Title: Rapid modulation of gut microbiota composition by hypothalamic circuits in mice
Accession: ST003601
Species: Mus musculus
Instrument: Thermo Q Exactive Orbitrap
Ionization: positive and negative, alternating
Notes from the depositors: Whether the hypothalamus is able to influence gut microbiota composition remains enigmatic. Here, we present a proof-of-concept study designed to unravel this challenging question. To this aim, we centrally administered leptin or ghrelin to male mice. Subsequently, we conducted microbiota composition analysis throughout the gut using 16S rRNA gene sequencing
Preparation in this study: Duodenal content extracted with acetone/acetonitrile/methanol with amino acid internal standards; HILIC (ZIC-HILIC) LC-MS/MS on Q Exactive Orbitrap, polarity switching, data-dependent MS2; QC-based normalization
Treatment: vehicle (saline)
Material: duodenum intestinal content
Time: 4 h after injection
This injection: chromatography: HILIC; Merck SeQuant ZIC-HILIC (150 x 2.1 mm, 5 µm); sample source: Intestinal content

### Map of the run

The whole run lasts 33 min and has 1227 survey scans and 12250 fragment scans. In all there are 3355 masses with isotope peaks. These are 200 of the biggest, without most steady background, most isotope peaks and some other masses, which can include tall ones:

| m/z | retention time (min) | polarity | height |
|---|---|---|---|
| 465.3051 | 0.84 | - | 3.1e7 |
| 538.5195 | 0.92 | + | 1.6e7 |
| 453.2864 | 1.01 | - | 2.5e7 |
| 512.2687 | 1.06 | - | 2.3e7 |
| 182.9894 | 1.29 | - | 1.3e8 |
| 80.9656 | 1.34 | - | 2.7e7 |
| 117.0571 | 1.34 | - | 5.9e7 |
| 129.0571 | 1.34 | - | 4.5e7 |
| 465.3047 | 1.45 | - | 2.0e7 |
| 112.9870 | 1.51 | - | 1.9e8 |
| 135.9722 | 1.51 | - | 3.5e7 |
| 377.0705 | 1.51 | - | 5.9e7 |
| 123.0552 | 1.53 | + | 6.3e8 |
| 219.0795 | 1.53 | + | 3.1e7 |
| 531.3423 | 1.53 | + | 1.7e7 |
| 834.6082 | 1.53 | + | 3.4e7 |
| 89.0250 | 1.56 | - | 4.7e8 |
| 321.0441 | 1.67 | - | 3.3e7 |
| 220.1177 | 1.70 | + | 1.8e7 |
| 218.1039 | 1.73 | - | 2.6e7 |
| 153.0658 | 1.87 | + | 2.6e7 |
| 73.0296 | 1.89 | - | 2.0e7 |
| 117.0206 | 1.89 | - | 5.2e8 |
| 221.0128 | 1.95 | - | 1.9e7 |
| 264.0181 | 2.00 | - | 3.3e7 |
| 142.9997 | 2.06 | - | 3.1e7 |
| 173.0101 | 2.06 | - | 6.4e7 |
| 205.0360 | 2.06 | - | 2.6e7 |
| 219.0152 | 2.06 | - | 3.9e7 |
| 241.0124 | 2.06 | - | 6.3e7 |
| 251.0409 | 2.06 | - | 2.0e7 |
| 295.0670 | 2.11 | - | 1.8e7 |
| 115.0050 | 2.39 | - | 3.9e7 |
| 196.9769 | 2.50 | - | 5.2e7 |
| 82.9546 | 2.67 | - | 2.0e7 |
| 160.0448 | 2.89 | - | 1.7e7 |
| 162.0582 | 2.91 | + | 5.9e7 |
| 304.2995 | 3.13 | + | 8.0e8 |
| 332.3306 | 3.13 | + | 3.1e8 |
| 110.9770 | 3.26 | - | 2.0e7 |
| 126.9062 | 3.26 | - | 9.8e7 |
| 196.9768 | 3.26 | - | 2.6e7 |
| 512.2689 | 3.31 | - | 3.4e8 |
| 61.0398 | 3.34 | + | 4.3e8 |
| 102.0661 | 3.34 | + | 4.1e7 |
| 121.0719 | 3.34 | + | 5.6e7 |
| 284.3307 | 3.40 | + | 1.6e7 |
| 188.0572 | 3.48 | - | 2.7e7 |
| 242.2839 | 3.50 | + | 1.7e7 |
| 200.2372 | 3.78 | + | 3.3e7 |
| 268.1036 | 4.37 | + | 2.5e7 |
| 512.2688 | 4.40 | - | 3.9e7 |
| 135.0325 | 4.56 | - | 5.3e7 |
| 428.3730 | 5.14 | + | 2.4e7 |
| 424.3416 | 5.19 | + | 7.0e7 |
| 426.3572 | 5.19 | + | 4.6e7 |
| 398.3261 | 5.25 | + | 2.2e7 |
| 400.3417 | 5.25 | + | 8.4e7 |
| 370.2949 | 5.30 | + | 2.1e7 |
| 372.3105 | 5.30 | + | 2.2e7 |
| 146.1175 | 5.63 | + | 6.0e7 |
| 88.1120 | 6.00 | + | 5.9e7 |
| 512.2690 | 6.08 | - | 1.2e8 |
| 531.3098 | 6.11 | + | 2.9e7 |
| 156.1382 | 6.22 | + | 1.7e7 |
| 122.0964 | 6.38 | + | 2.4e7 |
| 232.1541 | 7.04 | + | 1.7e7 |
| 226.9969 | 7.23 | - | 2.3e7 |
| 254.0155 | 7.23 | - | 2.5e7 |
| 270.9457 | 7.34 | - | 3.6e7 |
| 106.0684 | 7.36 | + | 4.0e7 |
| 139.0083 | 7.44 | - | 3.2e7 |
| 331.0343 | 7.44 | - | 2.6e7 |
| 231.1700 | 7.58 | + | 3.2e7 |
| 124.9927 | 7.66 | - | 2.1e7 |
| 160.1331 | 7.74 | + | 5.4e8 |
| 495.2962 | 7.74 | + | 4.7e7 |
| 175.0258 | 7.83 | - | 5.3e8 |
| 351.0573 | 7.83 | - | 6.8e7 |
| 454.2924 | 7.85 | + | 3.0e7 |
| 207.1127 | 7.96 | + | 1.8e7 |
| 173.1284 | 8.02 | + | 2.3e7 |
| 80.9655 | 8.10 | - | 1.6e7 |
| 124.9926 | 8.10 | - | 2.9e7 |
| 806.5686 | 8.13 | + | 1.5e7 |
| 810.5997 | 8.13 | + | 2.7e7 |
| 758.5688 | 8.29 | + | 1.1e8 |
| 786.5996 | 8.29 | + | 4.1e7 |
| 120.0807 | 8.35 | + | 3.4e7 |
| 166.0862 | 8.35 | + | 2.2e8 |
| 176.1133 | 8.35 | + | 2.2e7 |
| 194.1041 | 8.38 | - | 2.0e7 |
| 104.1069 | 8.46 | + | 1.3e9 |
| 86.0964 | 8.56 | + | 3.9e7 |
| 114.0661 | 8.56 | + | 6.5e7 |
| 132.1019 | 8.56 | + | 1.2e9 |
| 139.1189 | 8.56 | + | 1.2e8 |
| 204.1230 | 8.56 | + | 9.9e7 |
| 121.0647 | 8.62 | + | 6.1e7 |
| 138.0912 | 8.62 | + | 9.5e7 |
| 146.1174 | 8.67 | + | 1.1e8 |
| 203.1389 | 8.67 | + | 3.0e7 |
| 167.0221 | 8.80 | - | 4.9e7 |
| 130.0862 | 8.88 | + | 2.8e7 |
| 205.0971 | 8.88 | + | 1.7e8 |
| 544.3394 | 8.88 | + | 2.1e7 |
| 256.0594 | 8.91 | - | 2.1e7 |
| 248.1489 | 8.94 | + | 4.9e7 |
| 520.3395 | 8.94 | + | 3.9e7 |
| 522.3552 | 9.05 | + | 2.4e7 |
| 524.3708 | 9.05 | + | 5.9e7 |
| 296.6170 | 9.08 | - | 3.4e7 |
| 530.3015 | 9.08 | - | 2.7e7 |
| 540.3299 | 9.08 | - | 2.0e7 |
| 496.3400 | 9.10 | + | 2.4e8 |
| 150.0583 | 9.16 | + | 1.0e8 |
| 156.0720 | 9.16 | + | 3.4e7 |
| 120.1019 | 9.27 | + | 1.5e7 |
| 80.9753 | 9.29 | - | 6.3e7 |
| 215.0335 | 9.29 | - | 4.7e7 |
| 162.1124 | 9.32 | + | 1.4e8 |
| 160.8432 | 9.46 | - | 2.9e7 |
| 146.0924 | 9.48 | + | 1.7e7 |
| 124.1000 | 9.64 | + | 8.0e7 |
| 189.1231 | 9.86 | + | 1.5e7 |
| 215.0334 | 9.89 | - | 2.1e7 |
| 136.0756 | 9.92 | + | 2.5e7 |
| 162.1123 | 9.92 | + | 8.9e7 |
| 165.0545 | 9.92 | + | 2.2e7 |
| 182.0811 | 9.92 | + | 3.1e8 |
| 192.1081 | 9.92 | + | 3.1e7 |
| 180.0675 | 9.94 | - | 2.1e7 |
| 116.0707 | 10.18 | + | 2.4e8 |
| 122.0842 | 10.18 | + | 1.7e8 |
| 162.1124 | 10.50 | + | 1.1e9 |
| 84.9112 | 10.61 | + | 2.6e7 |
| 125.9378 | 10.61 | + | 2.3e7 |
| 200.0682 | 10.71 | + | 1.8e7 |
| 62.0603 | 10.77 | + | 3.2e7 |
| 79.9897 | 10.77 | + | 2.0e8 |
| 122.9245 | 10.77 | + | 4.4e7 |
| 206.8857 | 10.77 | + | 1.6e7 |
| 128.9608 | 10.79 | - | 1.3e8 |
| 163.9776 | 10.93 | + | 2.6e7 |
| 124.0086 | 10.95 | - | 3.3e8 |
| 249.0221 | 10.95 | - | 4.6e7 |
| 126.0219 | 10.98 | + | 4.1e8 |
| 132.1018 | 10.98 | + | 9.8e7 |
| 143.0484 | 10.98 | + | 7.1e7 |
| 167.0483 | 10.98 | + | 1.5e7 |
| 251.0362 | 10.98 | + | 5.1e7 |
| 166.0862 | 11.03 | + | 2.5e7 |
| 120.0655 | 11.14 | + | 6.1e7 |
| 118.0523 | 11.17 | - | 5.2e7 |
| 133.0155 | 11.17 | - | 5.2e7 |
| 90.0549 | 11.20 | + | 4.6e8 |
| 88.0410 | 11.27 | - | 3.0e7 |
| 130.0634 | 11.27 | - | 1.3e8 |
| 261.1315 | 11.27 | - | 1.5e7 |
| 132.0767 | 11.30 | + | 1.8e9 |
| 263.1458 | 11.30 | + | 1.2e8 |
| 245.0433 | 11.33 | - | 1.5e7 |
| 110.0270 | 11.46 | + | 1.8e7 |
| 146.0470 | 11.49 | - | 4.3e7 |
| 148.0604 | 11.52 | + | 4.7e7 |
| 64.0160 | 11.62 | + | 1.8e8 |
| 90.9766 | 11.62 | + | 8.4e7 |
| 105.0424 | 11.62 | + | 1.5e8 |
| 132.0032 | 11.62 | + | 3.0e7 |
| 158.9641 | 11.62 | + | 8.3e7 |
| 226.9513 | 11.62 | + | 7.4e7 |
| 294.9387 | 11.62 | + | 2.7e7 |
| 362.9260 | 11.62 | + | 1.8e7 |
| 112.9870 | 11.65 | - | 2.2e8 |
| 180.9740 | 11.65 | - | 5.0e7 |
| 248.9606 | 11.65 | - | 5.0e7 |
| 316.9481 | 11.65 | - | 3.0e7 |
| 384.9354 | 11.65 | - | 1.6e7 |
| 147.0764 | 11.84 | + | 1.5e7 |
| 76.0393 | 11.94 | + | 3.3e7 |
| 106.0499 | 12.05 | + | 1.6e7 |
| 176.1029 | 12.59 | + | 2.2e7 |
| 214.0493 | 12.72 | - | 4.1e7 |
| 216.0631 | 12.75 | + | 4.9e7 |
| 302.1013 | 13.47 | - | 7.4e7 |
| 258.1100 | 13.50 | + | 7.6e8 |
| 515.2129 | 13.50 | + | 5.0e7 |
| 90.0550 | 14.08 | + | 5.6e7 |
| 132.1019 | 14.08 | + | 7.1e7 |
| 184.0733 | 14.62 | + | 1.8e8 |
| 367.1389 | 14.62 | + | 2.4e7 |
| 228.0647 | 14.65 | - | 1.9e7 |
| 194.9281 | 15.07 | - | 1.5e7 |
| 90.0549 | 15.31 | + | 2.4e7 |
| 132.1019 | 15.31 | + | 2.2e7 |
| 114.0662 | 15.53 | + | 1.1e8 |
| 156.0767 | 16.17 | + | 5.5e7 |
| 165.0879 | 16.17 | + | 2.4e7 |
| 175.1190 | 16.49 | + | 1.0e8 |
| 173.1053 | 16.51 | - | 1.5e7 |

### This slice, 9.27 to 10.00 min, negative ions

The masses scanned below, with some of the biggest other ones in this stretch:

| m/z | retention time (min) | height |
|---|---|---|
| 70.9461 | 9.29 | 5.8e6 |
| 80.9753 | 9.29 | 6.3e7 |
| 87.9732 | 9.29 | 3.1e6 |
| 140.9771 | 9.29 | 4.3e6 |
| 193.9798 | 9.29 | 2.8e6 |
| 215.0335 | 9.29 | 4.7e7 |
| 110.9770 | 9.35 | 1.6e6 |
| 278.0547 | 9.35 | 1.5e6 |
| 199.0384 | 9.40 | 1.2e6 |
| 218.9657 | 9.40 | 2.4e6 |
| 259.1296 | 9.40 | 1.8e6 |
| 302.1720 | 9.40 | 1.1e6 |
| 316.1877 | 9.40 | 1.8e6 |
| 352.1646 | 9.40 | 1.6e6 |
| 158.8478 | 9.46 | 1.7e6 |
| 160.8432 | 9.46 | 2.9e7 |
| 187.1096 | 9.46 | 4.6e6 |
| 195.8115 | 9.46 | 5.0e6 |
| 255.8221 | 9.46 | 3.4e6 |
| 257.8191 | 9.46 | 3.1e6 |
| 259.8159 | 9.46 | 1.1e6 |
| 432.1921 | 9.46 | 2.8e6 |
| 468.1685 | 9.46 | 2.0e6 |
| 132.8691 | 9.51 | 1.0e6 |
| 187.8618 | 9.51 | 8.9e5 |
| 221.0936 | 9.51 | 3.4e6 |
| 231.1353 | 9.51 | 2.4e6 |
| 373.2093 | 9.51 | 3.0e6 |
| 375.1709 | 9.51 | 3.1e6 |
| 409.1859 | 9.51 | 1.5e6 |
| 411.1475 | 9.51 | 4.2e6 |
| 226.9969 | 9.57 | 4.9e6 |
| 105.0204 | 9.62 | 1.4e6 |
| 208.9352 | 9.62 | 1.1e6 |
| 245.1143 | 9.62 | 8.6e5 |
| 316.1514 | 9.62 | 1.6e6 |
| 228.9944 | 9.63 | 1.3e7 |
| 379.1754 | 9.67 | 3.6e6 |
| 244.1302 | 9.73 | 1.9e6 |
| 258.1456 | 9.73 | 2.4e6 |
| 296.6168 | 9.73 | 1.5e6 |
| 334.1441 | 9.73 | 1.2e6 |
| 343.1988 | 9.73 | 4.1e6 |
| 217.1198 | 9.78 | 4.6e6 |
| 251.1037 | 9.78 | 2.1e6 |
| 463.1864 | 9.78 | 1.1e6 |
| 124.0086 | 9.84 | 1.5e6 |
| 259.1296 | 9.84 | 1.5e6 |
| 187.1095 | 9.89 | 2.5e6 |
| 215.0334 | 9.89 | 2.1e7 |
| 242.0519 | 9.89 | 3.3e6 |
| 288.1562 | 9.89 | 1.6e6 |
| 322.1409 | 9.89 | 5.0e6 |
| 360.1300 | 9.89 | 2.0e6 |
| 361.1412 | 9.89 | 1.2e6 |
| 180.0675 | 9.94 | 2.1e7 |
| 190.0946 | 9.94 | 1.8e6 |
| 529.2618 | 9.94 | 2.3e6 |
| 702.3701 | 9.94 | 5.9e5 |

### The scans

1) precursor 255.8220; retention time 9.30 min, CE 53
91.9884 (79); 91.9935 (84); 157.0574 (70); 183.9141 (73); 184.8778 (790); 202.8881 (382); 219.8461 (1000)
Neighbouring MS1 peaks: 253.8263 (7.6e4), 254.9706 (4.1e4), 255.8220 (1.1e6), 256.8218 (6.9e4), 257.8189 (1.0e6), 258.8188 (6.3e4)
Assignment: Likely inorganic or metal-containing ion. Confidence 0.80.

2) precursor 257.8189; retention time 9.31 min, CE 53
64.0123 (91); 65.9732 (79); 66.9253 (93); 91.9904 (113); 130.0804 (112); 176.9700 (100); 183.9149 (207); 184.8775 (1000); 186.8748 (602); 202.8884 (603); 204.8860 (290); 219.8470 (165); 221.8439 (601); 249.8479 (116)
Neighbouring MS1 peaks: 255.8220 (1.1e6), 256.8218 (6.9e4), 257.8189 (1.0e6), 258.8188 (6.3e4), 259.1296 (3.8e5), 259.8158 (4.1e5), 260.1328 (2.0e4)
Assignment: Likely inorganic or metal-containing ion. Confidence 0.80.

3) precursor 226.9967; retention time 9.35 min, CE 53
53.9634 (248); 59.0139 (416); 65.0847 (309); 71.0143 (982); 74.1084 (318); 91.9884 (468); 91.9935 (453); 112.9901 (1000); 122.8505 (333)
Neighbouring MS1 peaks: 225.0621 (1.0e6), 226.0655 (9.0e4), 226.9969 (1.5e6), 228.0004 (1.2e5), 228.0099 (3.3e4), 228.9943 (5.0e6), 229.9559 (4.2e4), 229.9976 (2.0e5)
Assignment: Small ions: 71.0143 C3H3O2-, 59.0139 C2H3O2-. No formula scored well. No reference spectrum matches.

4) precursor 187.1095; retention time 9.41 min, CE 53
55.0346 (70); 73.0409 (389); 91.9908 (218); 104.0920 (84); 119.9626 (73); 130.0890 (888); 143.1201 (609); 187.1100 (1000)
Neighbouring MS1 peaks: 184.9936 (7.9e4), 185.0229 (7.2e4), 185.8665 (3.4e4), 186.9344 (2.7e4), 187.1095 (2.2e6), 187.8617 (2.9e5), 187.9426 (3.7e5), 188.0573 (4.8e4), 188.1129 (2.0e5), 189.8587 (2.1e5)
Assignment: C8H15N2O3-; most likely C8H16N2O3 as [M-H]-. No structure assigned. Confidence 0.91. Class: Carboxylic acids and derivatives.
Structure candidates for C8H16N2O3 [M-H]-, most likely first:
Gly-Leu, CC(C)CC(NC(=O)CN)C(=O)O 0.26
other 0.74
Fragment ions:
73.0409 = C2H5N2O-
143.1201 = C7H15N2O-
187.1100 = precursor

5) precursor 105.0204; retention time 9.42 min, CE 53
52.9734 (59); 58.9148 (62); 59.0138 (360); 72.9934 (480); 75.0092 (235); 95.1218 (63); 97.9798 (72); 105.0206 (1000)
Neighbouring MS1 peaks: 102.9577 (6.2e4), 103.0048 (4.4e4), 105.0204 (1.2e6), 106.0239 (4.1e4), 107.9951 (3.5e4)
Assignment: Losses from the precursor: CH2O to 75.0092, CH4O to 72.9934. Small ions: 75.0092 C2H3O3-, 72.9934 C2HO3-, 59.0138 C2H3O2-. No formula scored well. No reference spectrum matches.

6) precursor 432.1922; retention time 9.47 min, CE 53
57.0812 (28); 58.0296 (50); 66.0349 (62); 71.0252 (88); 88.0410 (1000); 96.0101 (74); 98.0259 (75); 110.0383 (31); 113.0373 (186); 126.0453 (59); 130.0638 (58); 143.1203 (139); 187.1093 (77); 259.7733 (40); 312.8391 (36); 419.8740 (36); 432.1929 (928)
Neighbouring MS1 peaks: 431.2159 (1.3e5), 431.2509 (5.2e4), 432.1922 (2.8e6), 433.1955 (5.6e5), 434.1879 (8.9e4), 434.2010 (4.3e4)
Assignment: Small ions: 71.0252 C2H3N2O-, 66.0349 C4H4N-, 58.0296 C2H4NO-. No formula scored well. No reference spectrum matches.

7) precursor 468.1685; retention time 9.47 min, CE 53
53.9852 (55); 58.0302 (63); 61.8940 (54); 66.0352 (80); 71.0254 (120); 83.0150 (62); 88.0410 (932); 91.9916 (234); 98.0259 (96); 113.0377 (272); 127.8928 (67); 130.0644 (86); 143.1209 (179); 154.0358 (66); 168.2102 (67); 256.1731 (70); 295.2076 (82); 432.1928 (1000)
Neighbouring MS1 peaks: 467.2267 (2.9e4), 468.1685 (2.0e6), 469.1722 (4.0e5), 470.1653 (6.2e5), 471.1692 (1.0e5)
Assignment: Losses from the precursor: HCl to 432.1928. Small ions: 71.0254 C2H3N2O-, 66.0352 C4H4N-, 58.0302 C2H4NO-. No formula scored well. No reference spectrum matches.

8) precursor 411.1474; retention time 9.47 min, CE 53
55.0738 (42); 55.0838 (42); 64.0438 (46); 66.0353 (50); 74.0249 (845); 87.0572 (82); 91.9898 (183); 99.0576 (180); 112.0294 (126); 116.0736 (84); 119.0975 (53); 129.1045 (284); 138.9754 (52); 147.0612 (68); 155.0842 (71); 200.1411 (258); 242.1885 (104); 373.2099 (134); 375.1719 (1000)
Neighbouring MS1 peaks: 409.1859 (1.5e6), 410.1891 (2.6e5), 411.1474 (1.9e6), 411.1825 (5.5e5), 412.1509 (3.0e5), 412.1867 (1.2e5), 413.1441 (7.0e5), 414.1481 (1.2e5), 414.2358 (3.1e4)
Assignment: Losses from the precursor: HCl to 375.1719. Small ions: 74.0249 C2H4NO2-, 66.0353 C4H4N-. Possible markers: 74.0249 (glycinate). Ranked ion formulas (unconfirmed): C23H24ClN2O3- 0.10. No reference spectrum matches.

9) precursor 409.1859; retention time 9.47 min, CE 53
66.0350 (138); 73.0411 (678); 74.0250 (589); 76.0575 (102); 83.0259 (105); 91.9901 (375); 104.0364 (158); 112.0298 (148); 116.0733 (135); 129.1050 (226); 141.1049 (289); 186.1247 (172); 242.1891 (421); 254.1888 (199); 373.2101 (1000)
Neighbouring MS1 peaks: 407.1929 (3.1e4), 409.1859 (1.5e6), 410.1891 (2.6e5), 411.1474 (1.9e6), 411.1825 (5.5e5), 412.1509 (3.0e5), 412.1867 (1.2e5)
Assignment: C16H30ClN4O6-; most likely C16H30N4O6 as [M+Cl]-. No structure assigned. Confidence 0.75.
Fragment ions:
66.0350 = C4H4N-
73.0411 = C2H5N2O-
74.0250 = C2H4NO2-
83.0259 = C3H3N2O-
91.9901 = C2H3ClNO-
186.1247 = C8H16N3O2-
373.2101 = C16H29N4O6-

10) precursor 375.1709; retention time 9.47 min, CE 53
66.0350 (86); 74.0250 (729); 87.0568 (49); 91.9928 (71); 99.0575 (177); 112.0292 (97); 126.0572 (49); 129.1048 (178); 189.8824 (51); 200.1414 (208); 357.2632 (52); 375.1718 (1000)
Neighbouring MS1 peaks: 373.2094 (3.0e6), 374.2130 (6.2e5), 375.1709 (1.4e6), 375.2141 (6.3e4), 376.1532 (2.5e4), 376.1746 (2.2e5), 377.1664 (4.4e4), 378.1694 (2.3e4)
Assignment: Small ions: 87.0568 C3H7N2O-, 74.0250 C2H4NO2-, 66.0350 C4H4N-. Possible markers: 74.0250 (glycinate). Ranked ion formulas (unconfirmed): C23H23N2O3- 0.25; C15H27N4O5S- 0.12. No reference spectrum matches.

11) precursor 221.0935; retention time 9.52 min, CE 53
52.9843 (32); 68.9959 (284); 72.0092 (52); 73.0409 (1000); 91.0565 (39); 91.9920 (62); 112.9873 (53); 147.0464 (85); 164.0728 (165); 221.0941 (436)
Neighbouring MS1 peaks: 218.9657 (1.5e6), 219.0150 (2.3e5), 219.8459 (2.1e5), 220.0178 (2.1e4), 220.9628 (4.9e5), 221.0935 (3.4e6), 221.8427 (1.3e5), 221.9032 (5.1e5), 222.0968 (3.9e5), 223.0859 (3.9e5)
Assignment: [M-H]- of C11H14N2O3; probably Glycyl-phenylalanine, NCC(=O)NC(Cc1ccccc1)C(=O)O or a near isomer. Confidence 0.86.
Fragment ions:
72.0092 = C2H2NO2-
73.0409 = C2H5N2O-
164.0728 = C9H10NO2-
221.0941 = precursor

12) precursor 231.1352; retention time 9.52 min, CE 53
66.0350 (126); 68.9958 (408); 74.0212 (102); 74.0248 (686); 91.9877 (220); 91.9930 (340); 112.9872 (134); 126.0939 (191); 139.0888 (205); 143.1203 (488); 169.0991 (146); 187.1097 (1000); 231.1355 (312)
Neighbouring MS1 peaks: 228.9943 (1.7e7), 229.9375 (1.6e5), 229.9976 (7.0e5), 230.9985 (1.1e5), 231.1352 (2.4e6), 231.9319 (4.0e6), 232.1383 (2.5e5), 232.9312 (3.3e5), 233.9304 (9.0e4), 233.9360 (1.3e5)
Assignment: C10H19N2O4-; most likely C10H20N2O4 as [M-H]-. No structure assigned. Confidence 0.90. Class: Carboxylic acids and derivatives. A better scan would help confirm this.
Fragment ions:
66.0350 = C4H4N-
74.0248 = C2H4NO2-
112.9872 = C4HO4-
139.0888 = C7H11N2O-
169.0991 = C8H13N2O2-
187.1097 = C8H15N2O3-
231.1355 = precursor

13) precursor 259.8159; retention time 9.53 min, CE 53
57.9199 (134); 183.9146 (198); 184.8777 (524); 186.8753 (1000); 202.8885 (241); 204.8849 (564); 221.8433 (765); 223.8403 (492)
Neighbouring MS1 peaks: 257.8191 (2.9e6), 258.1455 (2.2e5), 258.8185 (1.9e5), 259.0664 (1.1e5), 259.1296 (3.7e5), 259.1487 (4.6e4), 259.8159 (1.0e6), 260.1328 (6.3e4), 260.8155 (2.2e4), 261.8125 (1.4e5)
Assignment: Likely inorganic or metal-containing ion. Confidence 0.80.

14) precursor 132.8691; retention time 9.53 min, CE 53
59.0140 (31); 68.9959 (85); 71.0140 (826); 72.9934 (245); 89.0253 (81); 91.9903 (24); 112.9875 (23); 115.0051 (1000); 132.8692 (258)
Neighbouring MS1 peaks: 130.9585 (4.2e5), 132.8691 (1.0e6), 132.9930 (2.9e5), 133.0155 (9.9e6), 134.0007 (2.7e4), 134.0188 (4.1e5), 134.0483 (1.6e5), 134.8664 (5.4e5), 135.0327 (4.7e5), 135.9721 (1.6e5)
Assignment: No formula scored well. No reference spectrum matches. The spectrum may be mixed.

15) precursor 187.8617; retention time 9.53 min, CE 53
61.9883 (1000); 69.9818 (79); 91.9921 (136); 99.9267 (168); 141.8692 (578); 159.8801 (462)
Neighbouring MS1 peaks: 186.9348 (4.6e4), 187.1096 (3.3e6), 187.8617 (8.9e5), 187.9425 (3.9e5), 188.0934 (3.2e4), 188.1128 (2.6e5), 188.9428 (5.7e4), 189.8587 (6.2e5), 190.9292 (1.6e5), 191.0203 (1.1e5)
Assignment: Likely inorganic or metal-containing ion. Confidence 0.80.

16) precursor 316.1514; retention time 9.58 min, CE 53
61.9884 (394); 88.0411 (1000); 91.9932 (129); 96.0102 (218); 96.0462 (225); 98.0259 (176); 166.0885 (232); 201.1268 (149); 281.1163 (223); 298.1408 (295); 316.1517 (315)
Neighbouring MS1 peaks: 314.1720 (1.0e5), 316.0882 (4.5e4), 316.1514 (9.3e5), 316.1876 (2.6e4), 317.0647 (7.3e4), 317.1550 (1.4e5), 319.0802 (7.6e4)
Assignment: The ion is C13H22N3O6-. Confidence 0.98.
Fragment ions:
88.0411 = C3H6NO2-
96.0462 = C5H6NO-
166.0885 = C9H12NO2-
201.1268 = C12H15N3-•
298.1408 = C13H20N3O5-
316.1517 = precursor

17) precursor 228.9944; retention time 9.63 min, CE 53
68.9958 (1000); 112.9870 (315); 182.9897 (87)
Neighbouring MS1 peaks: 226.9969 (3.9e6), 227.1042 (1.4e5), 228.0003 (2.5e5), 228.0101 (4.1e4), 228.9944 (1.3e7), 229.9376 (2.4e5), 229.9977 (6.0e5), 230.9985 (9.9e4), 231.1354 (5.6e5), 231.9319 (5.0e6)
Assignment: Ion formula probably C4H3F6O4-. Confidence 0.84.
Fragment ions:
68.9958 = CF3-
182.9897 = C3HF6O2-

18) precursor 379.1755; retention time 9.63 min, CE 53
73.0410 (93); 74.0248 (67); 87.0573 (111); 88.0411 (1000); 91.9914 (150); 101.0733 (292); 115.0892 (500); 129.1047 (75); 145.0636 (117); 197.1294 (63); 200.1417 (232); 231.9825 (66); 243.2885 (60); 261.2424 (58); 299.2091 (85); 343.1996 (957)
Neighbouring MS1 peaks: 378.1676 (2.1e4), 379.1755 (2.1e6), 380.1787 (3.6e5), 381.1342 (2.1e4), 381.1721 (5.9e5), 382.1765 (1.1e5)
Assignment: C15H28ClN4O5-; most likely C15H28N4O5 as [M+Cl]-. No structure assigned. This ion alone may not settle the call. Confidence 0.79.
Fragment ions:
73.0410 = C2H5N2O-
74.0248 = C2H4NO2-
87.0573 = C3H7N2O-
88.0411 = C3H6NO2-
91.9914 = C2H3ClNO-
197.1294 = C10H17N2O2-
299.2091 = C14H27N4O3-
343.1996 = C15H27N4O5-

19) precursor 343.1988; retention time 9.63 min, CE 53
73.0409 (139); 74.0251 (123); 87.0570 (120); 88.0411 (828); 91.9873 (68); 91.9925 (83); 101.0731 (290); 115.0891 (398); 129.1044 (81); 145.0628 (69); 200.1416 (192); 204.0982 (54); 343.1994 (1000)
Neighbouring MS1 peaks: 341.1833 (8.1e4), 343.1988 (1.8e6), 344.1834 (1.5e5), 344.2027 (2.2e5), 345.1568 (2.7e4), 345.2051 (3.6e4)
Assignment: Appears at about the same time as scan 18, and the two masses fit one molecule, C15H28N4O5, as [M+Cl]- there and [M-H]- here. The ion is then C15H27N4O5-.
Structure candidates for C15H28N4O5 [M-H]-, most likely first:
CC(NC(=O)CNC(=O)C(NC(=O)C(N)C(C)C)C(C)C)C(=O)O (in silico) 0.14
CC(C)CC(N)C(=O)NC(C)C(=O)NC(C)C(=O)NC(C)C(=O)O 0.10
other 0.76
Fragment ions:
73.0409 = C2H5N2O-
74.0251 = C2H4NO2-
87.0570 = C3H7N2O-
88.0411 = C3H6NO2-
101.0731 = C4H9N2O-
129.1044 = C6H13N2O-
145.0628 = C5H9N2O3-
343.1994 = precursor

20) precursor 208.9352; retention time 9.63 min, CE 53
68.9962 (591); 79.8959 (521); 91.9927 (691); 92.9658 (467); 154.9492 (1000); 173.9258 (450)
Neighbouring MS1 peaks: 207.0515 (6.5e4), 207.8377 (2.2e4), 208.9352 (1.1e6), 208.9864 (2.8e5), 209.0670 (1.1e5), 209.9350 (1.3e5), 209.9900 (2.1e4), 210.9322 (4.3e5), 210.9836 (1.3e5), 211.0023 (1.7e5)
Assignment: Likely inorganic or metal-containing ion. A better scan would help confirm this. Confidence 0.78.

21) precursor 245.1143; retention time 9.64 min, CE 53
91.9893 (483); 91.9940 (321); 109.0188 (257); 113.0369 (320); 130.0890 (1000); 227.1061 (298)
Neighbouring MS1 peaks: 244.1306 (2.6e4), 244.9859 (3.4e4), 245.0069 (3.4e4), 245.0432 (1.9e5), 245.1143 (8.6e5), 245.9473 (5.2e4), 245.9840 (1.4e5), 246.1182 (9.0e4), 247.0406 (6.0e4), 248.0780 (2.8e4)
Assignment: The ion is C10H17N2O5-. A better scan would help confirm this. Some main peaks are unassigned, so the spectrum may be mixed.

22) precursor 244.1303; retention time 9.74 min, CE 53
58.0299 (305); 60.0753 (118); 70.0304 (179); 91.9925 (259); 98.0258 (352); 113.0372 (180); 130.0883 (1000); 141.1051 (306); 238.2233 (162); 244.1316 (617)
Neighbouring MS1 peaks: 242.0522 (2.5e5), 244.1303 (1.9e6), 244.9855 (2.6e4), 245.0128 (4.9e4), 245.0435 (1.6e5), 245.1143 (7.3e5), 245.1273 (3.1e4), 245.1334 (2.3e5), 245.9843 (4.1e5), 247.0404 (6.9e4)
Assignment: C10H18N3O4-; most likely C10H19N3O4 as [M-H]-. No structure assigned. Confidence 0.98. Class: Carboxylic acids and derivatives.
Fragment ions:
58.0299 = C2H4NO-
70.0304 = C3H4NO-
98.0258 = C4H4NO2-
130.0883 = C6H12NO2-
244.1316 = precursor

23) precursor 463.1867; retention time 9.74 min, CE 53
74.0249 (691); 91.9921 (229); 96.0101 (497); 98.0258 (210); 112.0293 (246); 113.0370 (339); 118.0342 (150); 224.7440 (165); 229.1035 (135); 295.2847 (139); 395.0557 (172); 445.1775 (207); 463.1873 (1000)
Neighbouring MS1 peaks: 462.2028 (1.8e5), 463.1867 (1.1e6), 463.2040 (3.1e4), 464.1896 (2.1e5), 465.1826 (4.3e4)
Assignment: Losses from the precursor: H2O to 445.1775. Small ions: 74.0249 C2H4NO2-. Possible markers: 74.0249 (glycinate). No formula scored well. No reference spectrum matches.

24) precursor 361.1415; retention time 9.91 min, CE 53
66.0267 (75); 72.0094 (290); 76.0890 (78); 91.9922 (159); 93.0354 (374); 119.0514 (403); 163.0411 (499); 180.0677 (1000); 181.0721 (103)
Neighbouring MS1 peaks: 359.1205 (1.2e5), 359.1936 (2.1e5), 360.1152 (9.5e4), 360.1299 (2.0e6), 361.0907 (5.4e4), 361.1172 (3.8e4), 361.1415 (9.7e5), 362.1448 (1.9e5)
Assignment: The ion is C18H21N2O6-. Confidence 0.92.
Fragment ions:
72.0094 = C2H2NO2-
93.0354 = C6H5O-
163.0411 = C9H7O3-
180.0677 = C9H10NO3-

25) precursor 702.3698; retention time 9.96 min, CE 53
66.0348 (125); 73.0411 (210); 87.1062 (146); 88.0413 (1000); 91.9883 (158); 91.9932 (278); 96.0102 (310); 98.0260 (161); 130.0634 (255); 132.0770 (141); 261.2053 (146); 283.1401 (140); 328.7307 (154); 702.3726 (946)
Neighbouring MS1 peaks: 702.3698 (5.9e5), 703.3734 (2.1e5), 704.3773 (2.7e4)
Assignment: Small ions: 73.0411 C2H5N2O-, 66.0348 C4H4N-. No formula scored well. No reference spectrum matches.

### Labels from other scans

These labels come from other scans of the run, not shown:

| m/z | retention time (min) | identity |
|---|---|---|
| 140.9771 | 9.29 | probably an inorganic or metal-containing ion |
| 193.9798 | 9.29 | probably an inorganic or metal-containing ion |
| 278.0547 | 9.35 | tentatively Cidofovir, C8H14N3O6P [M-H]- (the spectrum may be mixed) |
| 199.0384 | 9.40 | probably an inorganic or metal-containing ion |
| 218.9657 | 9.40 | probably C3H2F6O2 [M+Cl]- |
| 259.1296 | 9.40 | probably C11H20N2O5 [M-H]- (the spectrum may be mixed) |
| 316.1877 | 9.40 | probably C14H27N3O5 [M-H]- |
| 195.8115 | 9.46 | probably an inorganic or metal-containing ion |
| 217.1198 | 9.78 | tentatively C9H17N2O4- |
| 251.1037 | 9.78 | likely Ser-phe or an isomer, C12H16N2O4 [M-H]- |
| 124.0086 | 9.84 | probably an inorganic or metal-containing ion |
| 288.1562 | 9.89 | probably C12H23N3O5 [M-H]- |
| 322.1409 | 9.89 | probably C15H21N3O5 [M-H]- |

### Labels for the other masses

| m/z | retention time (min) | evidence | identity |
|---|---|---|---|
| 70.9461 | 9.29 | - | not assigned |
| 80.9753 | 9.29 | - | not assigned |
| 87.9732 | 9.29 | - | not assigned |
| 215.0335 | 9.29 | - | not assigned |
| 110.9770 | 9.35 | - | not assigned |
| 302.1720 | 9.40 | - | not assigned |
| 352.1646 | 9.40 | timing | probably [M+Cl]- of the molecule that gives 316.1877 (C14H27N3O5) |
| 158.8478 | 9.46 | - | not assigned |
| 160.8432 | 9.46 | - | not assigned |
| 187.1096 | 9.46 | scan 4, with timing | C8H15N2O3-, probably an in-source fragment of the molecule that gives 231.1353 (C10H20N2O4) |
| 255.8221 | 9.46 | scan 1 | probably an inorganic or metal-containing ion |
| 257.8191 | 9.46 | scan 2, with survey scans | probably an isotope peak of 255.8221 |
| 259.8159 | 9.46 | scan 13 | probably an inorganic or metal-containing ion |
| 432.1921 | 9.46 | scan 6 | not assigned |
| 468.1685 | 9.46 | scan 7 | not assigned |
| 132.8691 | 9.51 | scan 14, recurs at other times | not assigned (perhaps background, or a peak's tail) |
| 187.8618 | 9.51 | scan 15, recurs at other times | probably an inorganic or metal-containing ion (perhaps background, or a peak's tail) |
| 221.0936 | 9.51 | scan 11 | likely Glycyl-phenylalanine or an isomer, C11H14N2O3 [M-H]- |
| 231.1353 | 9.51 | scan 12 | probably C10H20N2O4 [M-H]- |
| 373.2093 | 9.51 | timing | probably [M-H]- of the molecule that gives 409.1859 (C16H30N4O6) |
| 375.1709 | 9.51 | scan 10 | not assigned |
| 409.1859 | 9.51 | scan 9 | probably C16H30N4O6 [M+Cl]- |
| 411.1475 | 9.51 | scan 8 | not assigned |
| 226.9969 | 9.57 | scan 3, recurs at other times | not assigned (perhaps background, or a peak's tail) |
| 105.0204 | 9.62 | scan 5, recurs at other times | not assigned (perhaps background, or a peak's tail) |
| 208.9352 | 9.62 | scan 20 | probably an inorganic or metal-containing ion |
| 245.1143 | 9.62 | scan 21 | probably C10H17N2O5- (the spectrum may be mixed) |
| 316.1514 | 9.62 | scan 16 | C13H22N3O6- |
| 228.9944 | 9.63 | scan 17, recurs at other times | tentatively C4H3F6O4- (perhaps background, or a peak's tail) |
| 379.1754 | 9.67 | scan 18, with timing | probably [M+Cl]- of the molecule that gives 343.1988 (C15H28N4O5) |
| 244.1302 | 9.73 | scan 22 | probably C10H19N3O4 [M-H]- |
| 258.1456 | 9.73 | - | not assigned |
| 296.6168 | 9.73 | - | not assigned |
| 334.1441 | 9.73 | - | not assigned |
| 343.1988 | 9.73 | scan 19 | probably C15H28N4O5 [M-H]- |
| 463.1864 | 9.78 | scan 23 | not assigned |
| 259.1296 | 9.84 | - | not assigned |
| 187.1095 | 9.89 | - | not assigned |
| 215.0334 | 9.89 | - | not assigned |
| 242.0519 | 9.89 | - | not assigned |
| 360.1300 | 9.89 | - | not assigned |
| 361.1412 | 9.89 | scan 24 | C18H21N2O6- |
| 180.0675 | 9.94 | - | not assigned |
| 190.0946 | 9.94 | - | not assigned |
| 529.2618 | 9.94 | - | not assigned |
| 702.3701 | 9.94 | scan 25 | not assigned |

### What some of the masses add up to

- At 9.40 min, 2 masses probably come from one molecule, C14H27N3O5: 316.1877 [M-H]- and 352.1646 [M+Cl]-.
- At 9.51 min, 2 masses probably come from one molecule, C10H20N2O4: 231.1353 [M-H]- and 187.1096 fragment.
- At 9.51 min, 2 masses probably come from one molecule, C16H30N4O6: 409.1859 [M+Cl]- and 373.2093 [M-H]-.
- At 9.73 min, 2 masses probably come from one molecule, C15H28N4O5: 343.1988 [M-H]- and 379.1754 [M+Cl]-.